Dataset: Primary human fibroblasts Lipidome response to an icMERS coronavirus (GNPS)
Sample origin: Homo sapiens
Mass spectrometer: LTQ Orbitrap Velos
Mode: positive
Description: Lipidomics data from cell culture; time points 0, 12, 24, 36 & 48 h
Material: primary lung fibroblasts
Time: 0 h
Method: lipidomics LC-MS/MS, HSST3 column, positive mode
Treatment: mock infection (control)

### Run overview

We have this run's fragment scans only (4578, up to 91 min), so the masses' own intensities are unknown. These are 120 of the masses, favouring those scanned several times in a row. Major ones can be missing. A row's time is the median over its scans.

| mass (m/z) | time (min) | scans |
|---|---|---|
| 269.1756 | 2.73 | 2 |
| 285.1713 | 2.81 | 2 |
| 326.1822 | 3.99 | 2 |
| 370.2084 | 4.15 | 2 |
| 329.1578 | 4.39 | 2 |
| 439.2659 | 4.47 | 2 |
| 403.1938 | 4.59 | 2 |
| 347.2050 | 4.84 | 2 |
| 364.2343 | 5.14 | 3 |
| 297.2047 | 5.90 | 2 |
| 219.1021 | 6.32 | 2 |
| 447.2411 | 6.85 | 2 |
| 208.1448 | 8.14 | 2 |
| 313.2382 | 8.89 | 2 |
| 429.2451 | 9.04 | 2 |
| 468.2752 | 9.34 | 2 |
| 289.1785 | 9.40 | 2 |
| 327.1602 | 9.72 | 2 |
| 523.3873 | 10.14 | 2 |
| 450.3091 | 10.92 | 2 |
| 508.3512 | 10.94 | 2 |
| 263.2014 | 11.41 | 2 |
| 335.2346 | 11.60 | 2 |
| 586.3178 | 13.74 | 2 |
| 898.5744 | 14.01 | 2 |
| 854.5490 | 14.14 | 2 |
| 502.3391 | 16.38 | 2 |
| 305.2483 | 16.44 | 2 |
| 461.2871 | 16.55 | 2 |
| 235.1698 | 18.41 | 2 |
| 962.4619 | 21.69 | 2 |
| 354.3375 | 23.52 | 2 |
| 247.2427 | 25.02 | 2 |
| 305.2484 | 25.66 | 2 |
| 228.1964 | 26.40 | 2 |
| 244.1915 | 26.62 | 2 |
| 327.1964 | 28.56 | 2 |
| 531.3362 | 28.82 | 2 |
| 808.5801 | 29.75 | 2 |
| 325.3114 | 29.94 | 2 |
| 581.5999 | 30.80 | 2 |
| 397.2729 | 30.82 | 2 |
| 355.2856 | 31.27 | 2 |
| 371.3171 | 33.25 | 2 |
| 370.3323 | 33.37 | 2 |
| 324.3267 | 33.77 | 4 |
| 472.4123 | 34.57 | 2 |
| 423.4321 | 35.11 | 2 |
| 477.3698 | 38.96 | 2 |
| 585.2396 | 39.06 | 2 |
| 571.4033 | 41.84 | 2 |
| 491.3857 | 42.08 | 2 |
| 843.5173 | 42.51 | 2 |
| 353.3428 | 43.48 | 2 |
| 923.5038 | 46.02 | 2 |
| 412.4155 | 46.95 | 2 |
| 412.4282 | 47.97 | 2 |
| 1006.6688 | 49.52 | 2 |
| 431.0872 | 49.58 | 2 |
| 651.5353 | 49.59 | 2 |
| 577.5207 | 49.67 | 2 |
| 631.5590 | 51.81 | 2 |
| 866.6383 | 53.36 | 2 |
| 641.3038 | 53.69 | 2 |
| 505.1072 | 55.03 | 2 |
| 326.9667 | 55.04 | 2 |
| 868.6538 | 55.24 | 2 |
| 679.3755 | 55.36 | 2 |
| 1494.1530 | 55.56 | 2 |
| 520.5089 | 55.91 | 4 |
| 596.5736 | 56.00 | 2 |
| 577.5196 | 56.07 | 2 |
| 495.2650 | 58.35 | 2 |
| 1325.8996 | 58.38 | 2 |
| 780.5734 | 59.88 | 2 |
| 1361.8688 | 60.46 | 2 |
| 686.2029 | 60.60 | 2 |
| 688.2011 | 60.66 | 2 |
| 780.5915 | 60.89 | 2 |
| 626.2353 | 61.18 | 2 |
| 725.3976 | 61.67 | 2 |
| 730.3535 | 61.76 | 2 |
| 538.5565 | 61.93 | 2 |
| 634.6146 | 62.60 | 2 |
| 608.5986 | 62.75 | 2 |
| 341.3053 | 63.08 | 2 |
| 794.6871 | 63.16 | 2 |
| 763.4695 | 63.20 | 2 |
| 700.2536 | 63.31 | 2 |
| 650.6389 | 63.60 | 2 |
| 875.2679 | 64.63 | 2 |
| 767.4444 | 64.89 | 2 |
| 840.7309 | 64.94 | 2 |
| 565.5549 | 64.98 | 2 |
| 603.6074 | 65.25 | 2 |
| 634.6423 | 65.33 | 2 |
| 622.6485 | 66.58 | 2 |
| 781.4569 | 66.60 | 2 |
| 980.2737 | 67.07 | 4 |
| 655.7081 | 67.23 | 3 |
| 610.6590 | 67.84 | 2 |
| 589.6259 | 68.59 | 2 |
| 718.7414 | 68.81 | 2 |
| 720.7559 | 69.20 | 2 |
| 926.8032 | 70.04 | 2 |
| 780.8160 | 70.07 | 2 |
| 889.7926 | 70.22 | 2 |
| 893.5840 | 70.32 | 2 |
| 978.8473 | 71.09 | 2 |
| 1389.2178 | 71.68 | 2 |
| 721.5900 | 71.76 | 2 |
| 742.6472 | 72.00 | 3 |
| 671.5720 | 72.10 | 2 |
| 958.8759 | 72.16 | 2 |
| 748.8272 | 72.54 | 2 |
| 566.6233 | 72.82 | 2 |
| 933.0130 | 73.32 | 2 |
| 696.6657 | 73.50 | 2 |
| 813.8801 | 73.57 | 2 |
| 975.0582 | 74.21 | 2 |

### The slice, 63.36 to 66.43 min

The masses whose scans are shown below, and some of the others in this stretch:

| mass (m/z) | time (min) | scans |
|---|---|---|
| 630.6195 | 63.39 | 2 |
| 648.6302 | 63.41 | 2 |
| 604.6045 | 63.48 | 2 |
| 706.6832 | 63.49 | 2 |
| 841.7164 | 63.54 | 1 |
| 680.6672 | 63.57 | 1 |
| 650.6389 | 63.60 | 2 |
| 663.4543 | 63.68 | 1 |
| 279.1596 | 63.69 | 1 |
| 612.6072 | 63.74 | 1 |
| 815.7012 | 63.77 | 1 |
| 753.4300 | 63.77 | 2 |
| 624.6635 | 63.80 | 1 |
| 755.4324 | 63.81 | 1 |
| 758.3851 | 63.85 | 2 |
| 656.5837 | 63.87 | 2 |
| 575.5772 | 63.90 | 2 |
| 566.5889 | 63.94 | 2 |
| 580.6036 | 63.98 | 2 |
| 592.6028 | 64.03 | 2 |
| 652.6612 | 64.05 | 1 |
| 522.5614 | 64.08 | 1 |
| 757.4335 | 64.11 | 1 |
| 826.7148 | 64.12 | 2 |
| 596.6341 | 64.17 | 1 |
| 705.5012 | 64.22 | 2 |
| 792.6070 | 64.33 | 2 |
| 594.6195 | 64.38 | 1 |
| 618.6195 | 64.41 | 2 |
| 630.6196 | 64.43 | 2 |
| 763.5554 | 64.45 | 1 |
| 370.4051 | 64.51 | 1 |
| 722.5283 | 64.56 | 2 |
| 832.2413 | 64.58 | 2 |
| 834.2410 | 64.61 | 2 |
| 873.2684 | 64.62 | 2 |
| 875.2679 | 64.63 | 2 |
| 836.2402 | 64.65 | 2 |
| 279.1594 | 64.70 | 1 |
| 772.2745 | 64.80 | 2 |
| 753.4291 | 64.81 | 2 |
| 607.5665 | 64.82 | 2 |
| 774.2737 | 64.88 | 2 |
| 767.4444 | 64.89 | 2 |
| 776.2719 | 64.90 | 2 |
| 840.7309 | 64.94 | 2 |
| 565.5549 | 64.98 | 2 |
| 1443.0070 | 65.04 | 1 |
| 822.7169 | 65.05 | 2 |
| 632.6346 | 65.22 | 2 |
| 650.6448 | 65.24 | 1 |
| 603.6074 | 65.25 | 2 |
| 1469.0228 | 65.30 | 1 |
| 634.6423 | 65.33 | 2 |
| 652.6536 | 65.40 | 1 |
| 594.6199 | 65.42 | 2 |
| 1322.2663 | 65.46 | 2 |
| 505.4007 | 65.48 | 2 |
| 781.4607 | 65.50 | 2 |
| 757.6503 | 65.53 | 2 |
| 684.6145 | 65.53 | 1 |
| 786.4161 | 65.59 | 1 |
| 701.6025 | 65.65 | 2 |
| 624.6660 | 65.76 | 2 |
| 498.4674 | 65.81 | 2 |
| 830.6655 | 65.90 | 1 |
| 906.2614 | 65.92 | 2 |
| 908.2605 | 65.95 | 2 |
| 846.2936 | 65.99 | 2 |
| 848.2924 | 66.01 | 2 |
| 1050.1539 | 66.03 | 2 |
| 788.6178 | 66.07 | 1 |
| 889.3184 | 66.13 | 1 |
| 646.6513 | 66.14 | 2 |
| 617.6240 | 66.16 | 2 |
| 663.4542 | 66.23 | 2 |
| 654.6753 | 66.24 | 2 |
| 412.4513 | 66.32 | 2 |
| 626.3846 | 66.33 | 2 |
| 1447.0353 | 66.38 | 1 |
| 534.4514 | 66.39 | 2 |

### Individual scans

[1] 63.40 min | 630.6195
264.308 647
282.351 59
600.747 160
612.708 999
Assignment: Reads as inorganic or metal-containing ion. (p = 0.80)

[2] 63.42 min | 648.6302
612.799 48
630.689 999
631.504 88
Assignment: Composition C42H82NO3+; not identified further. This scan alone may not settle the call. Some main peaks are unassigned, so the spectrum may be mixed.

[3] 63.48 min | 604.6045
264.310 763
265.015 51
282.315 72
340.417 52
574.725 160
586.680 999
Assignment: Composition C40H78NO2+; not identified further. This scan alone may not settle the call. Some main peaks are unassigned, so the spectrum may be mixed.

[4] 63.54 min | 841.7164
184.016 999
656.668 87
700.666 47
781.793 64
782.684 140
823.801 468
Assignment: Lipid SM 44:2;O2 (C49H97N2O6P, [M+H]+); chains and positions are not fixed. This scan alone may not settle the call. (p = 0.92)

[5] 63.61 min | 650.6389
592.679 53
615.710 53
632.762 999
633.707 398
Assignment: Reads as inorganic or metal-containing ion. This scan alone may not settle the call. (p = 0.70)

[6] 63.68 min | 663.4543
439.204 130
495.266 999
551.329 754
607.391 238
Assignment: Precursor loses C4H8 to 607.391. Fragment formulas: 607.391 C38H56O4P+, 551.329 C34H48O4P+, 495.266 C30H40O4P+. Likely Tris(2,4-di-tert-butylphenyl)phosphate, CC(C)(C)c1ccc(OP(=O)(Oc2ccc(C(C)(C)C)cc2C(C)(C)C)Oc2ccc(C(C)(C)C)cc2C(C)(C)C)c(C(C)(C)C)c1 or a close isomer (C42H63O4P, [M+H]+). (p = 0.75). Class: Organic phosphoric acids and derivatives.
Structure candidates for C42H63O4P [M+H]+, most likely first: Tris(2,4-di-tert-butylphenyl)phosphate, CC(C)(C)c1ccc(OP(=O)(Oc2ccc(C(C)(C)C)cc2C(C)(C)C)Oc2ccc(C(C)(C)C)cc2C(C)(C)C)c(C(C)(C)C)c1: 0.40 | tris(3,5-ditert-butylphenyl) phosphate, CC(C)(C)c1cc(OP(=O)(Oc2cc(C(C)(C)C)cc(C(C)(C)C)c2)Oc2cc(C(C)(C)C)cc(C(C)(C)C)c2)cc(C(C)(C)C)c1: 0.04 | other: 0.56

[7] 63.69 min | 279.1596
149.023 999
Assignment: [M+H]+ of C16H22O4; a weak lead is Dibutyl phthalate, CCCCOC(=O)c1ccccc1C(=O)OCCCC or something close to it. (p = 0.52)

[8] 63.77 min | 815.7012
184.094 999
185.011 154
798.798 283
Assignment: Tentative composition C47H96N2O6P+.

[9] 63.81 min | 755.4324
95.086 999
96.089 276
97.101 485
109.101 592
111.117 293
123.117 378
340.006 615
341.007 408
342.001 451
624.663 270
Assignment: Low-mass fragments fit 123.117 C9H15+, 111.117 C8H15+, 109.101 C8H13+, 97.101 C7H13+, 95.086 C7H11+. No confident formula. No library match.

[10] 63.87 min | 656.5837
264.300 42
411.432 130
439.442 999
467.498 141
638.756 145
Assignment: Composition C39H78NO6+; not identified further. This scan alone may not settle the call.

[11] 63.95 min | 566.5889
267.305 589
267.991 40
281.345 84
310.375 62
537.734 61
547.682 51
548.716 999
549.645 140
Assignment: Composition C37H76NO2+; not identified further. This scan alone may not settle the call.

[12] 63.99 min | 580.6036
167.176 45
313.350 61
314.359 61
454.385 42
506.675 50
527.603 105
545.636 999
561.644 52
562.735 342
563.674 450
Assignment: Tentative composition C38H78NO2+. This scan alone may not settle the call.

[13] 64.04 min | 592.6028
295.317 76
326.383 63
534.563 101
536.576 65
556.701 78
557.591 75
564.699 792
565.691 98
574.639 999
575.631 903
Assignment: Composition C39H78NO2+; not identified further. This scan alone may not settle the call.

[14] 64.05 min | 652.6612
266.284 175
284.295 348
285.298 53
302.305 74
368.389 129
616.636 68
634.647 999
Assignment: Assigned product ions: 634.647 C42H84NO2+, 284.295 C18H38NO+, 266.284 C18H36N+. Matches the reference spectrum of Cer 42:0;O2: C42H85NO3, ion [M+H]+.

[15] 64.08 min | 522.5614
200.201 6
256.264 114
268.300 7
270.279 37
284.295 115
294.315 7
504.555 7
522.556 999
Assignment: Ranked ion formulas (unconfirmed): C35H72NO+, score 0.83. The first would be C35H71NO as [M+H]+. Assuming C35H72NO+: fragments: 284.295 C18H38NO+, 270.279 C17H36NO+, 268.300 C18H38N+, 256.264 C16H34NO+. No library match.

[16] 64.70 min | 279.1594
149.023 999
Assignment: Ion C16H23O4+, likely [M+H]+ of C16H22O4; structure open. (p = 1.00)

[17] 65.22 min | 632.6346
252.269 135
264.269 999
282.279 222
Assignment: Lipid: Cer 18:1;O2/24:0 (C42H83NO3, [M+H-H2O]+).

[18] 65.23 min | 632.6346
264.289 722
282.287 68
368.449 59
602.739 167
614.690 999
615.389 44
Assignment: Composition C42H82NO2+; not identified further. This scan alone may not settle the call. Some main peaks are unassigned, so the spectrum may be mixed.

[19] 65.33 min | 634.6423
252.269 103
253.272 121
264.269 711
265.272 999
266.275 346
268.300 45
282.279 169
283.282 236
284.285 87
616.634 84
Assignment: Tentative composition C42H82NO2+. What was isolated is the M+2 isotope of that ion.

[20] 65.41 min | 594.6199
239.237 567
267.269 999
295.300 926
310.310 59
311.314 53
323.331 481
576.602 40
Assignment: Ranked ion formulas (unconfirmed): C39H80NO2+, score 0.60. Assuming C39H80NO2+: fragments: 295.300 C20H39O+, 267.269 C18H35O+, 239.237 C16H31O+. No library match.

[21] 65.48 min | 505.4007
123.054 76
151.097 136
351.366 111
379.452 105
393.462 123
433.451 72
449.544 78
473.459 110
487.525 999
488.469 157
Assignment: Tentative composition C30H53N2O4+. This scan alone may not settle the call. Some main peaks are unassigned, so the spectrum may be mixed.

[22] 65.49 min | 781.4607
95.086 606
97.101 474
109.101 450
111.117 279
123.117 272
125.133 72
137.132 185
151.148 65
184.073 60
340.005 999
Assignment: Low-mass fragments fit 123.117 C9H15+, 111.117 C8H15+, 109.101 C8H13+, 97.101 C7H13+, 95.086 C7H11+. No confident formula. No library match.

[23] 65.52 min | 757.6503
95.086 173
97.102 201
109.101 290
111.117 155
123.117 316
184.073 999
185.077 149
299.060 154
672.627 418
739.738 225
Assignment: Low-mass fragments fit 123.117 C9H15+, 111.117 C8H15+, 109.101 C8H13+, 97.102 C7H13+, 95.086 C7H11+. No confident formula. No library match.

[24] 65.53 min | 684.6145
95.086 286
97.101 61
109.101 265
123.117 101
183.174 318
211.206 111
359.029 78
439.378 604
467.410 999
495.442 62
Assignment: Peaks explained: 467.410 C29H55O4+, 439.378 C27H51O4+, 183.174 C12H23O+. Level 3: TG 38:0 | C41H78O6 | [M+NH4]+.

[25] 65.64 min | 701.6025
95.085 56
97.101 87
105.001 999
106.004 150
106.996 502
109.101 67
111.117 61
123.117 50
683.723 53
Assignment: Low-mass fragments fit 123.117 C9H15+, 111.117 C8H15+, 109.101 C8H13+, 97.101 C7H13+, 95.085 C7H11+. No confident formula. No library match.

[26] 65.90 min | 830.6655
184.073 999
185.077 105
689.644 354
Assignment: Assigned ions: 689.644 C45H85O4+, 184.073 C5H15NO4P+. Composition C47H93NO8P+; not identified further. (p = 0.97)

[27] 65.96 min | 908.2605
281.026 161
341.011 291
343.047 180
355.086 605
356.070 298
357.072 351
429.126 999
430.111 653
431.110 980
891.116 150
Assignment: Reads as siloxane background ion. This scan alone may not settle the call. (p = 0.93)

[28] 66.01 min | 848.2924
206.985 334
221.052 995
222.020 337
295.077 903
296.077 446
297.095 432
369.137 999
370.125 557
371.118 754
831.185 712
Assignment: Reads as siloxane background ion. This scan alone may not settle the call. (p = 0.93)

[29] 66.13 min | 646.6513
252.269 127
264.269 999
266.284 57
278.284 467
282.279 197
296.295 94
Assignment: Fragments: 282.279 C18H36NO+, 278.284 C19H36N+, 264.269 C18H34N+, 252.269 C17H34N+. ceramide; Cer 43:1;O2; C43H85NO3; [M+H-H2O]+. Sum composition; the individual chains are not resolved.

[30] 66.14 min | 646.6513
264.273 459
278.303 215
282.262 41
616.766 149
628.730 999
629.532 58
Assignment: Composition C43H84NO2+; not identified further. This scan alone may not settle the call. Some main peaks are unassigned, so the spectrum may be mixed.

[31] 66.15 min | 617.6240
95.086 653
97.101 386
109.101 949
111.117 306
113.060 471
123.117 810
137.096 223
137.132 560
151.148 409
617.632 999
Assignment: Ranked ion formulas (unconfirmed): C42H81O2+, score 0.75. Assuming C42H81O2+: assigned ions: 123.117 C9H15+, 109.101 C8H13+, 95.086 C7H11+. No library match.

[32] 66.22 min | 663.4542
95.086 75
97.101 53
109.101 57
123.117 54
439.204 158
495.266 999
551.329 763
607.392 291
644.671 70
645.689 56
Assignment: Precursor loses C4H8 to 607.392. Peaks explained: 607.392 C38H56O4P+, 551.329 C34H48O4P+, 495.266 C30H40O4P+, 439.204 C26H32O4P+, 109.101 C8H13+, 95.086 C7H11+. Likely Tris(2,4-di-tert-butylphenyl)phosphate, CC(C)(C)c1ccc(OP(=O)(Oc2ccc(C(C)(C)C)cc2C(C)(C)C)Oc2ccc(C(C)(C)C)cc2C(C)(C)C)c(C(C)(C)C)c1 or a close isomer (C42H63O4P, [M+H]+). (p = 0.74). Class: Organic phosphoric acids and derivatives.
Structure candidates for C42H63O4P [M+H]+, most likely first: Tris(2,4-di-tert-butylphenyl)phosphate, CC(C)(C)c1ccc(OP(=O)(Oc2ccc(C(C)(C)C)cc2C(C)(C)C)Oc2ccc(C(C)(C)C)cc2C(C)(C)C)c(C(C)(C)C)c1: 0.39 | tris(3,5-ditert-butylphenyl) phosphate, CC(C)(C)c1cc(OP(=O)(Oc2cc(C(C)(C)C)cc(C(C)(C)C)c2)Oc2cc(C(C)(C)C)cc(C(C)(C)C)c2)cc(C(C)(C)C)c1: 0.04 | other: 0.57

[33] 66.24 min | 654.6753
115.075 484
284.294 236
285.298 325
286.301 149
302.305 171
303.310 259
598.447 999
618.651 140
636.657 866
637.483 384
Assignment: Precursor loses 2 H2O to 618.651. Fragment formulas: 618.651 C42H84NO+, 302.305 C18H40NO2+, 284.294 C18H38NO+, 115.075 C6H11O2+. Tentative composition C42H88NO3+.

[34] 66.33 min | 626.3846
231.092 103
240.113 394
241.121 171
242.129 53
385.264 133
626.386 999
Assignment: Assigned product ions: 385.264 C27H33N2+, 240.113 C14H14N3O+, 231.092 C16H11N2+. Tentative composition C41H48N5O+. (p = 0.51)

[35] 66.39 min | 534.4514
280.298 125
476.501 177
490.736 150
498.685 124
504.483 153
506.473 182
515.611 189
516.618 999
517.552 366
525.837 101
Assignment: Tentative composition C33H60NO4+. This scan alone may not settle the call.

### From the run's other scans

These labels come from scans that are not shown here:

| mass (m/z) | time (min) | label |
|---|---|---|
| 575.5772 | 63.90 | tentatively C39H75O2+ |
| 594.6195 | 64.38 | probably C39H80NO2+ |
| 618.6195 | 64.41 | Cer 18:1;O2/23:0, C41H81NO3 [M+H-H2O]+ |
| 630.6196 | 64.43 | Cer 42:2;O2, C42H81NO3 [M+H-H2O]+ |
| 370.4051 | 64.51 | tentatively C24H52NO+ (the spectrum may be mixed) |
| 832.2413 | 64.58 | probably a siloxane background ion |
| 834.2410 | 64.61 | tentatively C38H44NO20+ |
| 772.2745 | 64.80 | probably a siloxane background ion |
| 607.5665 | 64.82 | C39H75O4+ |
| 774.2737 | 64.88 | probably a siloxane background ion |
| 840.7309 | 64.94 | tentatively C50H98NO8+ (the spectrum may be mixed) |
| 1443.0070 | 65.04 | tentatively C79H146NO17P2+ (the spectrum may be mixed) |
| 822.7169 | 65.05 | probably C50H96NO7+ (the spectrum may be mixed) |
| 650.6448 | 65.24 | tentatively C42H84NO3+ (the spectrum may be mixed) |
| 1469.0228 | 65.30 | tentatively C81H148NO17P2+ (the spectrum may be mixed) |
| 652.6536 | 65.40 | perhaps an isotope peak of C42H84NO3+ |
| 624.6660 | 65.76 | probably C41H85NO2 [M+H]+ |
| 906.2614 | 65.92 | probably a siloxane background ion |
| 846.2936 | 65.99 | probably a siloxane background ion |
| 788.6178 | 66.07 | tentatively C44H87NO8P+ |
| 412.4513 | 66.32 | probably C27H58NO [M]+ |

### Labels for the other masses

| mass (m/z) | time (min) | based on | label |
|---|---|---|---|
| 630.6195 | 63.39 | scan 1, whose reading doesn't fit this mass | unlabelled |
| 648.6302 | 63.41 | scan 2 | probably C42H82NO3+ (the spectrum may be mixed) |
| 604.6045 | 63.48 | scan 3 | probably C40H78NO2+ (the spectrum may be mixed) |
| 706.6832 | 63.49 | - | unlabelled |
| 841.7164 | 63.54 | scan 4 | likely SM 44:2;O2, C49H97N2O6P [M+H]+ |
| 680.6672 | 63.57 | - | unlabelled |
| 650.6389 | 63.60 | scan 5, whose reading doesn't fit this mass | unlabelled |
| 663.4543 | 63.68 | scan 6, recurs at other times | likely Tris(2,4-di-tert-butylphenyl)phosphate or an isomer, C42H63O4P [M+H]+, usually a lab contaminant (perhaps background, or a peak's tail) |
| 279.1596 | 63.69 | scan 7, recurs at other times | tentatively Dibutyl phthalate or an isomer, C16H22O4 [M+H]+, usually a lab contaminant (perhaps background, or a peak's tail) |
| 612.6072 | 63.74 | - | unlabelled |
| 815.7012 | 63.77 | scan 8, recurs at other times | tentatively C47H96N2O6P+ (perhaps background, or a peak's tail) |
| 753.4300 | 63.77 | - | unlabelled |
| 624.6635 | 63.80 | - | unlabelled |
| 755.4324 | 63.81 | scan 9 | unlabelled |
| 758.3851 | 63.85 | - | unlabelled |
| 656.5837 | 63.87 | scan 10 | probably C39H78NO6+ |
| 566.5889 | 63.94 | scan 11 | probably C37H76NO2+ |
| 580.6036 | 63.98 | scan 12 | tentatively C38H78NO2+ |
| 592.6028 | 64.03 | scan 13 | probably C39H78NO2+ |
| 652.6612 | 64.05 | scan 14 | putatively Cer 42:0;O2, C42H85NO3 [M+H]+ |
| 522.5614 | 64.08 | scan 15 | unlabelled |
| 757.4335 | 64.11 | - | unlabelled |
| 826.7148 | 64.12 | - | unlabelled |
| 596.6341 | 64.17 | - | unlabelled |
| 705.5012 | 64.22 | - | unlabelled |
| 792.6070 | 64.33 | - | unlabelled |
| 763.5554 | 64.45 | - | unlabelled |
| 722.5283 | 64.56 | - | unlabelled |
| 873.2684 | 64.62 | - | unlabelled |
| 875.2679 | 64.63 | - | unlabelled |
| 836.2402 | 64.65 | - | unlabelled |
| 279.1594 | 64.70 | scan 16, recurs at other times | probably C16H22O4 [M+H]+ (perhaps background, or a peak's tail) |
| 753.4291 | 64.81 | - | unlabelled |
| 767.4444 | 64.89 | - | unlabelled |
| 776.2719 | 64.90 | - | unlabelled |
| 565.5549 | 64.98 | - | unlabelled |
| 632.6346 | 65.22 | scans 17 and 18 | Cer 18:1;O2/24:0, C42H83NO3 [M+H-H2O]+ |
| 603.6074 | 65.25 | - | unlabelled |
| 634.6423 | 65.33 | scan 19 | perhaps an isotope peak of C42H82NO2+ |
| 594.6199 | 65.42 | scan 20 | unlabelled |
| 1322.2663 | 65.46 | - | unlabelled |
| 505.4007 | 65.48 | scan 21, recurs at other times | tentatively C30H53N2O4+ (the spectrum may be mixed) (perhaps background, or a peak's tail) |
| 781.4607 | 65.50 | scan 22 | unlabelled |
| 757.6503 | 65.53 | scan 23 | unlabelled |
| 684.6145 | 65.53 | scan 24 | TG 38:0, C41H78O6 [M+NH4]+ |
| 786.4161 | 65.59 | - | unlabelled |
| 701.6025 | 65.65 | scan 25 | unlabelled |
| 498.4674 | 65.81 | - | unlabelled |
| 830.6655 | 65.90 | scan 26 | C47H93NO8P+ |
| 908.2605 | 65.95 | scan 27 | probably a siloxane background ion |
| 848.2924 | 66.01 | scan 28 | probably a siloxane background ion |
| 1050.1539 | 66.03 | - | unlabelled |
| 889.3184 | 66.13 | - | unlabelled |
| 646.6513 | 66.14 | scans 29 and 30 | Cer 43:1;O2, C43H85NO3 [M+H-H2O]+ |
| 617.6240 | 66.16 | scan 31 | unlabelled |
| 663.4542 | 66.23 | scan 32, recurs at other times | likely Tris(2,4-di-tert-butylphenyl)phosphate or an isomer, C42H63O4P [M+H]+, usually a lab contaminant (perhaps background, or a peak's tail) |
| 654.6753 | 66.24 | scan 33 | tentatively C42H88NO3+ |
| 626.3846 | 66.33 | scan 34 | tentatively C41H48N5O+ |
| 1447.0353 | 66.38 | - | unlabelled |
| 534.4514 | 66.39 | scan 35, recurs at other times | tentatively C33H60NO4+ (perhaps background, or a peak's tail) |